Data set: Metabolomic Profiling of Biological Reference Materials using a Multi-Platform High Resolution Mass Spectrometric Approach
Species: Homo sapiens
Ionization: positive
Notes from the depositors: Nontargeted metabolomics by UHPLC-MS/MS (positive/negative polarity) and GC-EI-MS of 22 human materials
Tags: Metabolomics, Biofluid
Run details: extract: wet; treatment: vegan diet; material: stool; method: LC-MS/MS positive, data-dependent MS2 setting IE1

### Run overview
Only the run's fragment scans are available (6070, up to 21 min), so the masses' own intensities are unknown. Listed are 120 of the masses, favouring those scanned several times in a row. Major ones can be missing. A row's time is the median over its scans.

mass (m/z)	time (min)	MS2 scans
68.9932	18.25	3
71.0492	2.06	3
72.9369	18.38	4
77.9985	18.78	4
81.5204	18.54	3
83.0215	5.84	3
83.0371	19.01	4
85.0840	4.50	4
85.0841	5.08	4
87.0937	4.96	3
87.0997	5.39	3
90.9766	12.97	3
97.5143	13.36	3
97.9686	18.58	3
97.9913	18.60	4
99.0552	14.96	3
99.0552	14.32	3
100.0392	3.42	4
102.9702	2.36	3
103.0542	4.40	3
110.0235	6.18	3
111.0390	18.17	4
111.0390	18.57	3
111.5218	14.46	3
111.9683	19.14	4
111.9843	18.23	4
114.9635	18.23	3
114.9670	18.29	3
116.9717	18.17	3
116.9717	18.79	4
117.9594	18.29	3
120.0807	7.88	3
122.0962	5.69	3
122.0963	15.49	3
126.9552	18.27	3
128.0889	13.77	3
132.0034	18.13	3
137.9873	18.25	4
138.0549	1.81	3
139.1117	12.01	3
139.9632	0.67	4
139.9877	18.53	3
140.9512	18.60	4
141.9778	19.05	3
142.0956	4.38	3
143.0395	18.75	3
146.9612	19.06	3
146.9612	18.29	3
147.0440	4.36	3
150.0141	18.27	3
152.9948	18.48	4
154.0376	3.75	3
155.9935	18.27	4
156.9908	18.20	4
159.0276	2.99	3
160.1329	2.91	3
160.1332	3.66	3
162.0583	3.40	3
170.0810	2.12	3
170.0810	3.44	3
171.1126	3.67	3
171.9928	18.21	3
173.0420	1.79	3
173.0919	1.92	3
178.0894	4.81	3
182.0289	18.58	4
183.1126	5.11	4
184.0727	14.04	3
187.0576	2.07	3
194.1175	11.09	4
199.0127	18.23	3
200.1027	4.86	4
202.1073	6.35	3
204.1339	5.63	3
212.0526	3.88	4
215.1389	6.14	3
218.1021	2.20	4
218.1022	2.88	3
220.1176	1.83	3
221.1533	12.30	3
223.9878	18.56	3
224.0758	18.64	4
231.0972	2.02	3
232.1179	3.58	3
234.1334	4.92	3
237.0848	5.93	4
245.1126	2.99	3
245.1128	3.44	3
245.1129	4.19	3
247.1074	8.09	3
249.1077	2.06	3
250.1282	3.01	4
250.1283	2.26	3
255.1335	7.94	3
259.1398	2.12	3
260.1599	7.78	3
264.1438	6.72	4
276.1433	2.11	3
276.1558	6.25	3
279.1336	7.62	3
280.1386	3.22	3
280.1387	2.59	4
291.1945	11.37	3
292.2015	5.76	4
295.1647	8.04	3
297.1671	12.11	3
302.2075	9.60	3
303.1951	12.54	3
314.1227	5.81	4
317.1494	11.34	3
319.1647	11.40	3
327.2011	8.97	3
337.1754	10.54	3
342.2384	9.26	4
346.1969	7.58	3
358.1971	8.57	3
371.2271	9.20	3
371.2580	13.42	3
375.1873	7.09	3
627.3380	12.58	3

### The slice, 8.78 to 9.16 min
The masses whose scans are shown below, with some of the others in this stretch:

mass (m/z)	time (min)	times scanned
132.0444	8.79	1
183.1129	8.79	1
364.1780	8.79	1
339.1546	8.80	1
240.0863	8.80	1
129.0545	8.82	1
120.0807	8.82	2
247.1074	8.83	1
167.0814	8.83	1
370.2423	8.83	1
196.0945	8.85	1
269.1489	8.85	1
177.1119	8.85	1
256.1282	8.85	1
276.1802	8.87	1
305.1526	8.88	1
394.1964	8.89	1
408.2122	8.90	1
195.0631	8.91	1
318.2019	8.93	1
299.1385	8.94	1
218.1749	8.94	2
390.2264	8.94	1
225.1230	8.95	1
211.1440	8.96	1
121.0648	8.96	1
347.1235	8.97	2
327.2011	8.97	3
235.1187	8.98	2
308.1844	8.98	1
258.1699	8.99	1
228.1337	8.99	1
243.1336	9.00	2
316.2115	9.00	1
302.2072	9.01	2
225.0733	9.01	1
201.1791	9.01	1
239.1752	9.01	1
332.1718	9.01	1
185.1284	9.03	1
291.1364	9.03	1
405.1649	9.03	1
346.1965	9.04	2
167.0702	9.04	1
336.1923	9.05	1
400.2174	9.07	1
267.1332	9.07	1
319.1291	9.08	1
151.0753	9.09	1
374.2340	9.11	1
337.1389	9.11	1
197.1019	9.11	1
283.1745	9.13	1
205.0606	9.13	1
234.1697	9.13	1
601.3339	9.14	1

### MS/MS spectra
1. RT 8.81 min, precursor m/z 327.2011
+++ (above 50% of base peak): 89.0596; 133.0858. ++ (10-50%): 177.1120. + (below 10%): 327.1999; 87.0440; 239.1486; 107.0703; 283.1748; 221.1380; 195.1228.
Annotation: Composition C14H31O8+; not identified further. Estimated probability 1.00. Likely class: Organooxygen compounds.
Annotated peaks:
  89.0596 = C4H9O2+
  133.0858 = C6H13O3+
  177.1120 = C8H17O4+
  327.1999 = C14H31O8+ (precursor)

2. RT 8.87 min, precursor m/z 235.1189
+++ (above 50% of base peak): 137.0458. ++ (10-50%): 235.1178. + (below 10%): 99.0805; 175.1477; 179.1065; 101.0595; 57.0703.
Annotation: Tentative composition C11H15N4O2+. Estimated probability 0.81.
Annotated peaks:
  99.0805 = C6H11O+
  137.0458 = C5H5N4O+
  235.1178 = C11H15N4O2+ (precursor)

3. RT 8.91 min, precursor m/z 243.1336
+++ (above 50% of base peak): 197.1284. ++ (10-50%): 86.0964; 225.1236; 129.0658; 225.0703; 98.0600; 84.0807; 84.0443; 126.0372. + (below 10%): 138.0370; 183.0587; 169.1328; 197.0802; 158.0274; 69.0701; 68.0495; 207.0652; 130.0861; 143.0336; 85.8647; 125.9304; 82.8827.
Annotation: Ion C11H19N2O4+, likely [M+H]+ of C11H18N2O4; structure open. Estimated probability 0.80. Likely class: Carboxylic acids and derivatives.
Annotated peaks:
  84.0443 = C4H6NO+
  84.0807 = C5H10N+
  86.0964 = C5H12N+
  98.0600 = C5H8NO+
  129.0658 = C5H9N2O2+
  169.1328 = C9H17N2O+
  197.1284 = C10H17N2O2+
  225.1236 = C11H17N2O3+
Candidates for C11H18N2O4 [M+H]+, with the chance of each:
  3-(5-butan-2-yl-3,6-dioxopiperazin-2-yl)propanoic acid, CCC(C)C1NC(=O)C(CCC(=O)O)NC1=O (5%)
  PyroglutamylIsoleucine, CCC(C)C(NC(=O)C1CCC(=O)N1)C(=O)O (5%)
  Pyroglutamylleucine, CC(C)CC(NC(=O)C1CCC(=O)N1)C(=O)O (5%)
  something else (85%)

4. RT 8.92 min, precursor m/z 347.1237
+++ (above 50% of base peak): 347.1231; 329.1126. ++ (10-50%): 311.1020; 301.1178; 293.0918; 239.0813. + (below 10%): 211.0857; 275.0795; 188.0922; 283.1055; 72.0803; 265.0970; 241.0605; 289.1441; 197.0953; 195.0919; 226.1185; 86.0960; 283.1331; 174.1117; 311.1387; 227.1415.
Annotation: Ion C17H19N2O6+, likely [M+H]+ of C17H18N2O6; structure open. Estimated probability 0.99. Likely class: Harmala alkaloids.
Annotated peaks:
  211.0857 = C13H11N2O+
  239.0813 = C14H11N2O2+
  293.0918 = C17H13N2O3+
  301.1178 = C16H17N2O4+
  311.1020 = C17H15N2O4+
  329.1126 = C17H17N2O5+
  347.1231 = C17H19N2O6+ (precursor)
Candidates for C17H18N2O6 [M+H]+, with the chance of each:
  O=C(O)c1cc2c([nH]c3ccccc32)c(C(O)CC(O)C(O)CO)n1 (in silico) (13%)
  O=C(O)C(O)CC(O)C(O)C(O)c1nccc2c1[nH]c1ccccc12 (in silico) (4%)
  something else (83%)

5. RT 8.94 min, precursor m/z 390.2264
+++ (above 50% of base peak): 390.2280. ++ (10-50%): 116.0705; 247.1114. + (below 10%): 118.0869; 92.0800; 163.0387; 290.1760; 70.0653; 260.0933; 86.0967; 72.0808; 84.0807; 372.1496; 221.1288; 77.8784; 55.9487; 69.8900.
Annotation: Small ions: 116.0705 C5H10NO2+, 86.0967 C5H12N+, 84.0807 C5H10N+, 72.0808 C4H10N+, 70.0653 C4H8N+.

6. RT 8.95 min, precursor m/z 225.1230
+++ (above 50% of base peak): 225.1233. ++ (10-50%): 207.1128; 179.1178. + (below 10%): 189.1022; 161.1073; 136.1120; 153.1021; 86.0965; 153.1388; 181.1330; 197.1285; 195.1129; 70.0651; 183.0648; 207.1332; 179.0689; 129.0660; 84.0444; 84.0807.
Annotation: Composition C11H17N2O3+; not identified further. Estimated probability 0.99.
Annotated peaks:
  70.0651 = C4H8N+
  86.0965 = C5H12N+
  136.1120 = C9H14N+
  153.1021 = C8H13N2O+
  153.1388 = C9H17N2+
  161.1073 = C10H13N2+
  179.1178 = C10H15N2O+
  181.1330 = C10H17N2O+
  189.1022 = C11H13N2O+
  195.1129 = C10H15N2O2+
  197.1285 = C10H17N2O2+
  207.1128 = C11H15N2O2+
  225.1233 = C11H17N2O3+ (precursor)

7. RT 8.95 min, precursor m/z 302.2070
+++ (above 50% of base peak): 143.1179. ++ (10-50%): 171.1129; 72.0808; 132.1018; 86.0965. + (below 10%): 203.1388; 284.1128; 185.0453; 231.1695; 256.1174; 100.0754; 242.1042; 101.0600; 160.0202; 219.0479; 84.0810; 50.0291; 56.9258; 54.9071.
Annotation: Ion C14H28N3O4+, likely [M+H]+ of C14H27N3O4; structure open. Estimated probability 0.97.
Annotated peaks:
  72.0808 = C4H10N+
  86.0965 = C5H12N+
  132.1018 = C6H14NO2+
  143.1179 = C7H15N2O+
  171.1129 = C8H15N2O2+
  203.1388 = C9H19N2O3+
  231.1695 = C11H23N2O3+
Candidates for C14H27N3O4 [M+H]+, with the chance of each:
  Ala-Val-Ile, CCC(C)C(NC(=O)C(NC(=O)C(C)N)C(C)C)C(=O)O (17%)
  Ala-Val-Leu, CC(C)CC(NC(=O)C(NC(=O)C(C)N)C(C)C)C(=O)O (12%)
  something else (71%)

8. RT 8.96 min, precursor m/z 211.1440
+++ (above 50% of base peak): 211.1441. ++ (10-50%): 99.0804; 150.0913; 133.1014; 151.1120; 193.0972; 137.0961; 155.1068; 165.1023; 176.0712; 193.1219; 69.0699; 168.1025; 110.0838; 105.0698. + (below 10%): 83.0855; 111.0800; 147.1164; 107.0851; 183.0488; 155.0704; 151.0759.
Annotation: Tentative composition C11H19N2O2+. Estimated probability 0.85.
Annotated peaks:
  69.0699 = C5H9+
  83.0855 = C6H11+
  99.0804 = C6H11O+
  105.0698 = C8H9+
  107.0851 = C8H11+
  111.0800 = C7H11O+
  133.1014 = C10H13+
  137.0961 = C9H13O+
  150.0913 = C9H12NO+
  151.0759 = C9H11O2+
  151.1120 = C10H15O+
  155.1068 = C9H15O2+
  165.1023 = C9H13N2O+
  168.1025 = C9H14NO2+
  211.1441 = C11H19N2O2+ (precursor)

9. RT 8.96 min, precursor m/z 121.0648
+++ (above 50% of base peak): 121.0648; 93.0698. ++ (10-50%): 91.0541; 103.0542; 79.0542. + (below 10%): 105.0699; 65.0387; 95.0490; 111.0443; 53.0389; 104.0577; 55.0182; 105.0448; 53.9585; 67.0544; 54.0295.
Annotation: Composition C8H9O+; not identified further. Estimated probability 1.00. Likely class: Benzene and substituted derivatives.
Annotated peaks:
  53.0389 = C4H5+
  55.0182 = C3H3O+
  65.0387 = C5H5+
  79.0542 = C6H7+
  91.0541 = C7H7+
  93.0698 = C7H9+
  95.0490 = C6H7O+
  103.0542 = C8H7+
  121.0648 = C8H9O+ (precursor)

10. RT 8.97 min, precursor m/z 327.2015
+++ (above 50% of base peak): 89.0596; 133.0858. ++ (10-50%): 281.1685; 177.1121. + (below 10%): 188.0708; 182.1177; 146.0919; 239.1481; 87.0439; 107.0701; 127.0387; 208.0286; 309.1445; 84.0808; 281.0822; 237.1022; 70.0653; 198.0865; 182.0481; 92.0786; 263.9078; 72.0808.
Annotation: Best structure, with high confidence: heptaethylene glycol, OCCOCCOCCOCCOCCOCCOCCO (C14H30O8, [M+H]+). Estimated probability 0.94. Likely class: Organooxygen compounds.
Annotated peaks:
  89.0596 = C4H9O2+
  133.0858 = C6H13O3+
  177.1121 = C8H17O4+
Candidates for C14H30O8 [M+H]+, with the chance of each:
  heptaethylene glycol, OCCOCCOCCOCCOCCOCCOCCO (94%)
  something else (6%)

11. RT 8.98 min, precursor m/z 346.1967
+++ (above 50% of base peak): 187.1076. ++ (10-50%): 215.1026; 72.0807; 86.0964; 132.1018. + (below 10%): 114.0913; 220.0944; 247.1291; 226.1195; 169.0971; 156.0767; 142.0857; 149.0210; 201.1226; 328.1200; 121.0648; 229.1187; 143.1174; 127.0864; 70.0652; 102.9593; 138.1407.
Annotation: Ion C15H28N3O6+, likely [M+H]+ of C15H27N3O6; structure open. Estimated probability 0.96. Likely class: Polypeptides.
Annotated peaks:
  72.0807 = C4H10N+
  86.0964 = C5H12N+
  114.0913 = C6H12NO+
  132.1018 = C6H14NO2+
  142.0857 = C7H12NO2+
  156.0767 = C6H10N3O2+
  169.0971 = C8H13N2O2+
  187.1076 = C8H15N2O3+
  215.1026 = C9H15N2O4+
  247.1291 = C10H19N2O5+
Candidates for C15H27N3O6 [M+H]+, with the chance of each:
  Val-Asp-Ile, CCC(C)C(NC(=O)C(CC(=O)O)NC(=O)C(N)C(C)C)C(=O)O (9%)
  Val-Asp-Leu, CC(C)CC(NC(=O)C(CC(=O)O)NC(=O)C(N)C(C)C)C(=O)O (7%)
  something else (84%)

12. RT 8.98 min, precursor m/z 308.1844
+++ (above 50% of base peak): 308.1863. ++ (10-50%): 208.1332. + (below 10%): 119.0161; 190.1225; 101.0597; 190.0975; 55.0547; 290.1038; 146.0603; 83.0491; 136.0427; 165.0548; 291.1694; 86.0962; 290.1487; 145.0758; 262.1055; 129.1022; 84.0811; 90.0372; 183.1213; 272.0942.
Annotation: Tentative composition C17H26NO4+. Estimated probability 0.77.
Annotated peaks:
  55.0547 = C4H7+
  83.0491 = C5H7O+
  84.0811 = C5H10N+
  86.0962 = C5H12N+
  101.0597 = C5H9O2+
  146.0603 = C9H8NO+
  165.0548 = C9H9O3+
  190.1225 = C12H16NO+
  208.1332 = C12H18NO2+
  308.1863 = C17H26NO4+ (precursor)

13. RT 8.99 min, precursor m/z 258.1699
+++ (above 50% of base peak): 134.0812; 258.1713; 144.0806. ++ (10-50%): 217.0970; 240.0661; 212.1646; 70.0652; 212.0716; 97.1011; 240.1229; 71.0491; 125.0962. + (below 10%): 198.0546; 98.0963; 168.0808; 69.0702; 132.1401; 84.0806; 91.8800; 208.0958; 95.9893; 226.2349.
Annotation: Ion C13H24NO4+, likely [M+H]+ of C13H23NO4; structure open. Estimated probability 0.81. Likely class: Carboxylic acids and derivatives.
Annotated peaks:
  69.0702 = C5H9+
  70.0652 = C4H8N+
  71.0491 = C4H7O+
  84.0806 = C5H10N+
  97.1011 = C7H13+
  98.0963 = C6H12N+
  125.0962 = C8H13O+
  134.0812 = C5H12NO3+
  144.0806 = C10H10N+
  212.1646 = C12H22NO2+
  258.1713 = C13H24NO4+ (precursor)

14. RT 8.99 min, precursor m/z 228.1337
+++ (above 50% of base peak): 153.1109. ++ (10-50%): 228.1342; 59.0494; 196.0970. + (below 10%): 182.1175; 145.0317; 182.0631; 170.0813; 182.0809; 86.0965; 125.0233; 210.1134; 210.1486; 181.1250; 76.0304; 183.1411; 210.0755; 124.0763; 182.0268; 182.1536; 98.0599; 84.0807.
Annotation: Small ions: 170.0813 C8H12NO3+, 59.0494 C3H7O+.

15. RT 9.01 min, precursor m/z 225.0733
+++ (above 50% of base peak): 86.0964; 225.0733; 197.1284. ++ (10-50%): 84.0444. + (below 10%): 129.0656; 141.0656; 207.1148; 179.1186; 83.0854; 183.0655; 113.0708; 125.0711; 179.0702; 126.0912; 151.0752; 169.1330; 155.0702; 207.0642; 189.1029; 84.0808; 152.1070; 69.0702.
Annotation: Small ions: 129.0656 C5H9N2O2+, 84.0444 C4H6NO+.

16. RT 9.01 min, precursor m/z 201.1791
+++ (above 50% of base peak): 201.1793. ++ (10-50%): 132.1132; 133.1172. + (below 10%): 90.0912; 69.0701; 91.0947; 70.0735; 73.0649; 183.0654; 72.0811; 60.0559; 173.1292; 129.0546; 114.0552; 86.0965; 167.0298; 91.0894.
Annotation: Ion C10H22N3O+, likely [M+H]+ of C10H21N3O; structure open. Estimated probability 0.91. Likely class: Organonitrogen compounds. The selected precursor is its M+1 isotope peak.

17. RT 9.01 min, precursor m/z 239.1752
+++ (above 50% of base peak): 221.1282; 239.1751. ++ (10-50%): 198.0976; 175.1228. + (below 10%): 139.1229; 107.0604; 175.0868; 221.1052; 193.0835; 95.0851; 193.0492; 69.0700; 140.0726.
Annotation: Tentative composition C13H23N2O2+. This ion alone may not settle the call.

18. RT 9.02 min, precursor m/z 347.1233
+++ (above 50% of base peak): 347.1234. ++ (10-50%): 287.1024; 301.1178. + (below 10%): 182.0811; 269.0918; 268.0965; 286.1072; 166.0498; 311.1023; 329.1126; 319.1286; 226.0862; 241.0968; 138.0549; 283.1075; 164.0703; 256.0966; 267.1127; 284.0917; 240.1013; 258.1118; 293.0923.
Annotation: Ion C17H19N2O6+, likely [M+H]+ of C17H18N2O6; structure open. Estimated probability 0.81.
Annotated peaks:
  138.0549 = C7H8NO2+
  164.0703 = C9H10NO2+
  166.0498 = C8H8NO3+
  182.0811 = C9H12NO3+
  226.0862 = C14H12NO2+
  240.1013 = C15H14NO2+
  241.0968 = C14H13N2O2+
  256.0966 = C15H14NO3+
  258.1118 = C15H16NO3+
  267.1127 = C16H15N2O2+
  268.0965 = C16H14NO3+
  269.0918 = C15H13N2O3+
  283.1075 = C16H15N2O3+
  284.0917 = C16H14NO4+
  286.1072 = C16H16NO4+
  287.1024 = C15H15N2O4+
  293.0923 = C17H13N2O3+
  301.1178 = C16H17N2O4+
  311.1023 = C17H15N2O4+
  319.1286 = C16H19N2O5+
  329.1126 = C17H17N2O5+
  347.1234 = C17H19N2O6+ (precursor)

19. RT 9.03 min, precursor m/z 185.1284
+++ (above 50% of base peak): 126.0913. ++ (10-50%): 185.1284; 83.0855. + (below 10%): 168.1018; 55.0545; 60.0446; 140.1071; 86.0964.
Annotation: Composition C9H17N2O2+; not identified further. Estimated probability 0.94.
Annotated peaks:
  55.0545 = C4H7+
  83.0855 = C6H11+
  126.0913 = C7H12NO+
  168.1018 = C9H14NO2+
  185.1284 = C9H17N2O2+ (precursor)

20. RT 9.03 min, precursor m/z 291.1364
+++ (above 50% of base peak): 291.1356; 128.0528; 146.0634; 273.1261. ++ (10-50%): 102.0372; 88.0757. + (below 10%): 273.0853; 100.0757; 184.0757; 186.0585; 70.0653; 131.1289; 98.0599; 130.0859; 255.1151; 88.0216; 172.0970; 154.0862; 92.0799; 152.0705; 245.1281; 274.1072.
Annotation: Precursor loses H2O to 273.1261. Ranked ion formulas (unconfirmed): C12H23N2O4S+, score 0.83. Top candidate: [M+H]+ of C12H22N2O4S. If C12H23N2O4S+: fragment formulas: 273.1261 C12H21N2O3S+, 186.0585 C8H12NO2S+, 146.0634 C6H12NOS+, 128.0528 C6H10NS+, 102.0372 C4H8NS+, 100.0757 C5H10NO+, 98.0599 C5H8NO+, 88.0757 C4H10NO+, 70.0653 C4H8N+.

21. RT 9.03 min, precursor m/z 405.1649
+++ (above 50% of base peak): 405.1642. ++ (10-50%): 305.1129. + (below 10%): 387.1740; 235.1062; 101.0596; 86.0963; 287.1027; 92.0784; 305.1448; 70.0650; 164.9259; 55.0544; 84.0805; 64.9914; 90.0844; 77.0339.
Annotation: Ranked ion formulas (unconfirmed): C20H25N2O7+, score 0.61. Top candidate: [M+H]+ of C20H24N2O7.

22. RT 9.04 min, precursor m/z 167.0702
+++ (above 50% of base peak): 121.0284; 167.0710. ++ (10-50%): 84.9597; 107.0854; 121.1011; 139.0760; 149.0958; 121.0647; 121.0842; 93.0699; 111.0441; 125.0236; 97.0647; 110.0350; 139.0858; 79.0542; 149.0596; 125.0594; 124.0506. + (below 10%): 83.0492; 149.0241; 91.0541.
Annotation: Ion C9H11O3+, likely [M+H]+ of C9H10O3; structure open. Estimated probability 0.79.
Annotated peaks:
  79.0542 = C6H7+
  83.0492 = C5H7O+
  91.0541 = C7H7+
  93.0699 = C7H9+
  97.0647 = C6H9O+
  111.0441 = C6H7O2+
  121.0284 = C7H5O2+
  121.0647 = C8H9O+
  125.0236 = C6H5O3+
  125.0594 = C7H9O2+
  139.0760 = C8H11O2+
  149.0596 = C9H9O2+
  167.0710 = C9H11O3+ (precursor)

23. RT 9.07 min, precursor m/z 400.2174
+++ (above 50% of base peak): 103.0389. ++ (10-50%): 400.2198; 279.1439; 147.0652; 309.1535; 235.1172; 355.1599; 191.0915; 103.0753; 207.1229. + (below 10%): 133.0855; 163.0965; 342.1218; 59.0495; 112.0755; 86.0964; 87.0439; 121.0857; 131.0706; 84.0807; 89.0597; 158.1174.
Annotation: Ion C16H34NO10+, likely [M+NH4]+ of C16H30O10; structure open. Estimated probability 0.86. Likely class: Carboxylic acids and derivatives. A better scan would help confirm this.
Annotated peaks:
  59.0495 = C3H7O+
  87.0439 = C4H7O2+
  103.0389 = C4H7O3+
  103.0753 = C5H11O2+
  121.0857 = C5H13O3+
  133.0855 = C6H13O3+
  147.0652 = C6H11O4+
  163.0965 = C7H15O4+
  191.0915 = C8H15O5+
  207.1229 = C9H19O5+
  235.1172 = C10H19O6+
  279.1439 = C12H23O7+
  309.1535 = C13H25O8+
  355.1599 = C14H27O10+
  400.2198 = C16H34NO10+ (precursor)
Candidates for C16H30O10 [M+NH4]+, with the chance of each:
  COC(=O)CCOCCOCCOCCOCCOCCOCC(=O)O (11%)
  CCOC(=O)COCCOCCOCCOCCOCCOCC(=O)O (in silico) (9%)
  something else (80%)

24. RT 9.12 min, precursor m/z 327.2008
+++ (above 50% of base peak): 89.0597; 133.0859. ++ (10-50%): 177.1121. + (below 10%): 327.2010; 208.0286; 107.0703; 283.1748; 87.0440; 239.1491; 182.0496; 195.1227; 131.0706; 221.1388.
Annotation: Best structure, with high confidence: heptaethylene glycol, OCCOCCOCCOCCOCCOCCOCCO (C14H30O8, [M+H]+). Estimated probability 0.98. Likely class: Organooxygen compounds.
Annotated peaks:
  89.0597 = C4H9O2+
  133.0859 = C6H13O3+
  177.1121 = C8H17O4+
  327.2010 = C14H31O8+ (precursor)
Candidates for C14H30O8 [M+H]+, with the chance of each:
  heptaethylene glycol, OCCOCCOCCOCCOCCOCCOCCO (98%)
  something else (2%)

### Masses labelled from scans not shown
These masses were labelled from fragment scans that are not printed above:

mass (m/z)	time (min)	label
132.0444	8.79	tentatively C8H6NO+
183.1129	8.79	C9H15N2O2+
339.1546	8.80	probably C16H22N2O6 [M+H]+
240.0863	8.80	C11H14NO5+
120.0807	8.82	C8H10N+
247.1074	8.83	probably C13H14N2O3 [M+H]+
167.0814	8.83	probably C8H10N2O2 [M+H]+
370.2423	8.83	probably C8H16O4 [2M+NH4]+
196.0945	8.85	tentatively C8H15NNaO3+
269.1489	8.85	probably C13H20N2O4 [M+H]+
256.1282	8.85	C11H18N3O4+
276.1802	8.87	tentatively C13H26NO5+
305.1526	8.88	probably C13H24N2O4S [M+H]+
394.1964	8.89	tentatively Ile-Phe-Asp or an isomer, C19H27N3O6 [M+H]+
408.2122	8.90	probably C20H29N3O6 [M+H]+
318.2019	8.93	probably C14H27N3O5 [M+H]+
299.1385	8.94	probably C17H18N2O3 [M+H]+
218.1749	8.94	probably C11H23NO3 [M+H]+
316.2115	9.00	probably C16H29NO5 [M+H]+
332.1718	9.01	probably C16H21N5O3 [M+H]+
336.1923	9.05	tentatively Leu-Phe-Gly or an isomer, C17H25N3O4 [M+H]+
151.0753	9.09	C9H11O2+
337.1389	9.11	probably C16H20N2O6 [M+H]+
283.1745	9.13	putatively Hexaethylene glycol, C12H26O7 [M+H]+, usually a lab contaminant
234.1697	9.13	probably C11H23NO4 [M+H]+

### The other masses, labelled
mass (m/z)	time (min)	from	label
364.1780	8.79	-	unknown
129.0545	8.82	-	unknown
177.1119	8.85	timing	probably [M+H]+ of the molecule that gives 370.2423 (C8H16O4)
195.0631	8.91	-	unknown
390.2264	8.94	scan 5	unknown
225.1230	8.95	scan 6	C11H17N2O3+
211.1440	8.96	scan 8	tentatively C11H19N2O2+
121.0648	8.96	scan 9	C8H9O+
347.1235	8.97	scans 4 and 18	probably C17H18N2O6 [M+H]+
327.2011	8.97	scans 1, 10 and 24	heptaethylene glycol, C14H30O8 [M+H]+, usually a lab contaminant
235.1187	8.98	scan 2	tentatively C11H15N4O2+
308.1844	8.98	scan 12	tentatively C17H26NO4+
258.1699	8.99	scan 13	probably C13H23NO4 [M+H]+
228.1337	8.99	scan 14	unknown
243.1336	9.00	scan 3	probably C11H18N2O4 [M+H]+
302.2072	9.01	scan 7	probably C14H27N3O4 [M+H]+
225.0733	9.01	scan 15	unknown
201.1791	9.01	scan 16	perhaps an isotope peak of C10H22N3O+
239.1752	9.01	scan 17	tentatively C13H23N2O2+
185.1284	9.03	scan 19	C9H17N2O2+
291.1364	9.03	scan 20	unknown
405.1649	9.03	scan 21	unknown
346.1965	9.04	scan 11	probably C15H27N3O6 [M+H]+
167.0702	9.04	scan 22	probably C9H10O3 [M+H]+
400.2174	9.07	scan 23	probably C16H30O10 [M+NH4]+
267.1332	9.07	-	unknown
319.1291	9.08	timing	probably [M+H-H2O]+ of the molecule that gives 337.1389 (C16H20N2O6)
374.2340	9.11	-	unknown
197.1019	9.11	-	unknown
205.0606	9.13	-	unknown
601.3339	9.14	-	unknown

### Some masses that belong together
- At 8.83 min, 2 masses probably come from one molecule, C8H16O4: 370.2423 [2M+NH4]+ and 177.1119 [M+H]+.
- At 9.11 min, 2 masses probably come from one molecule, C16H20N2O6: 337.1389 [M+H]+ and 319.1291 [M+H-H2O]+.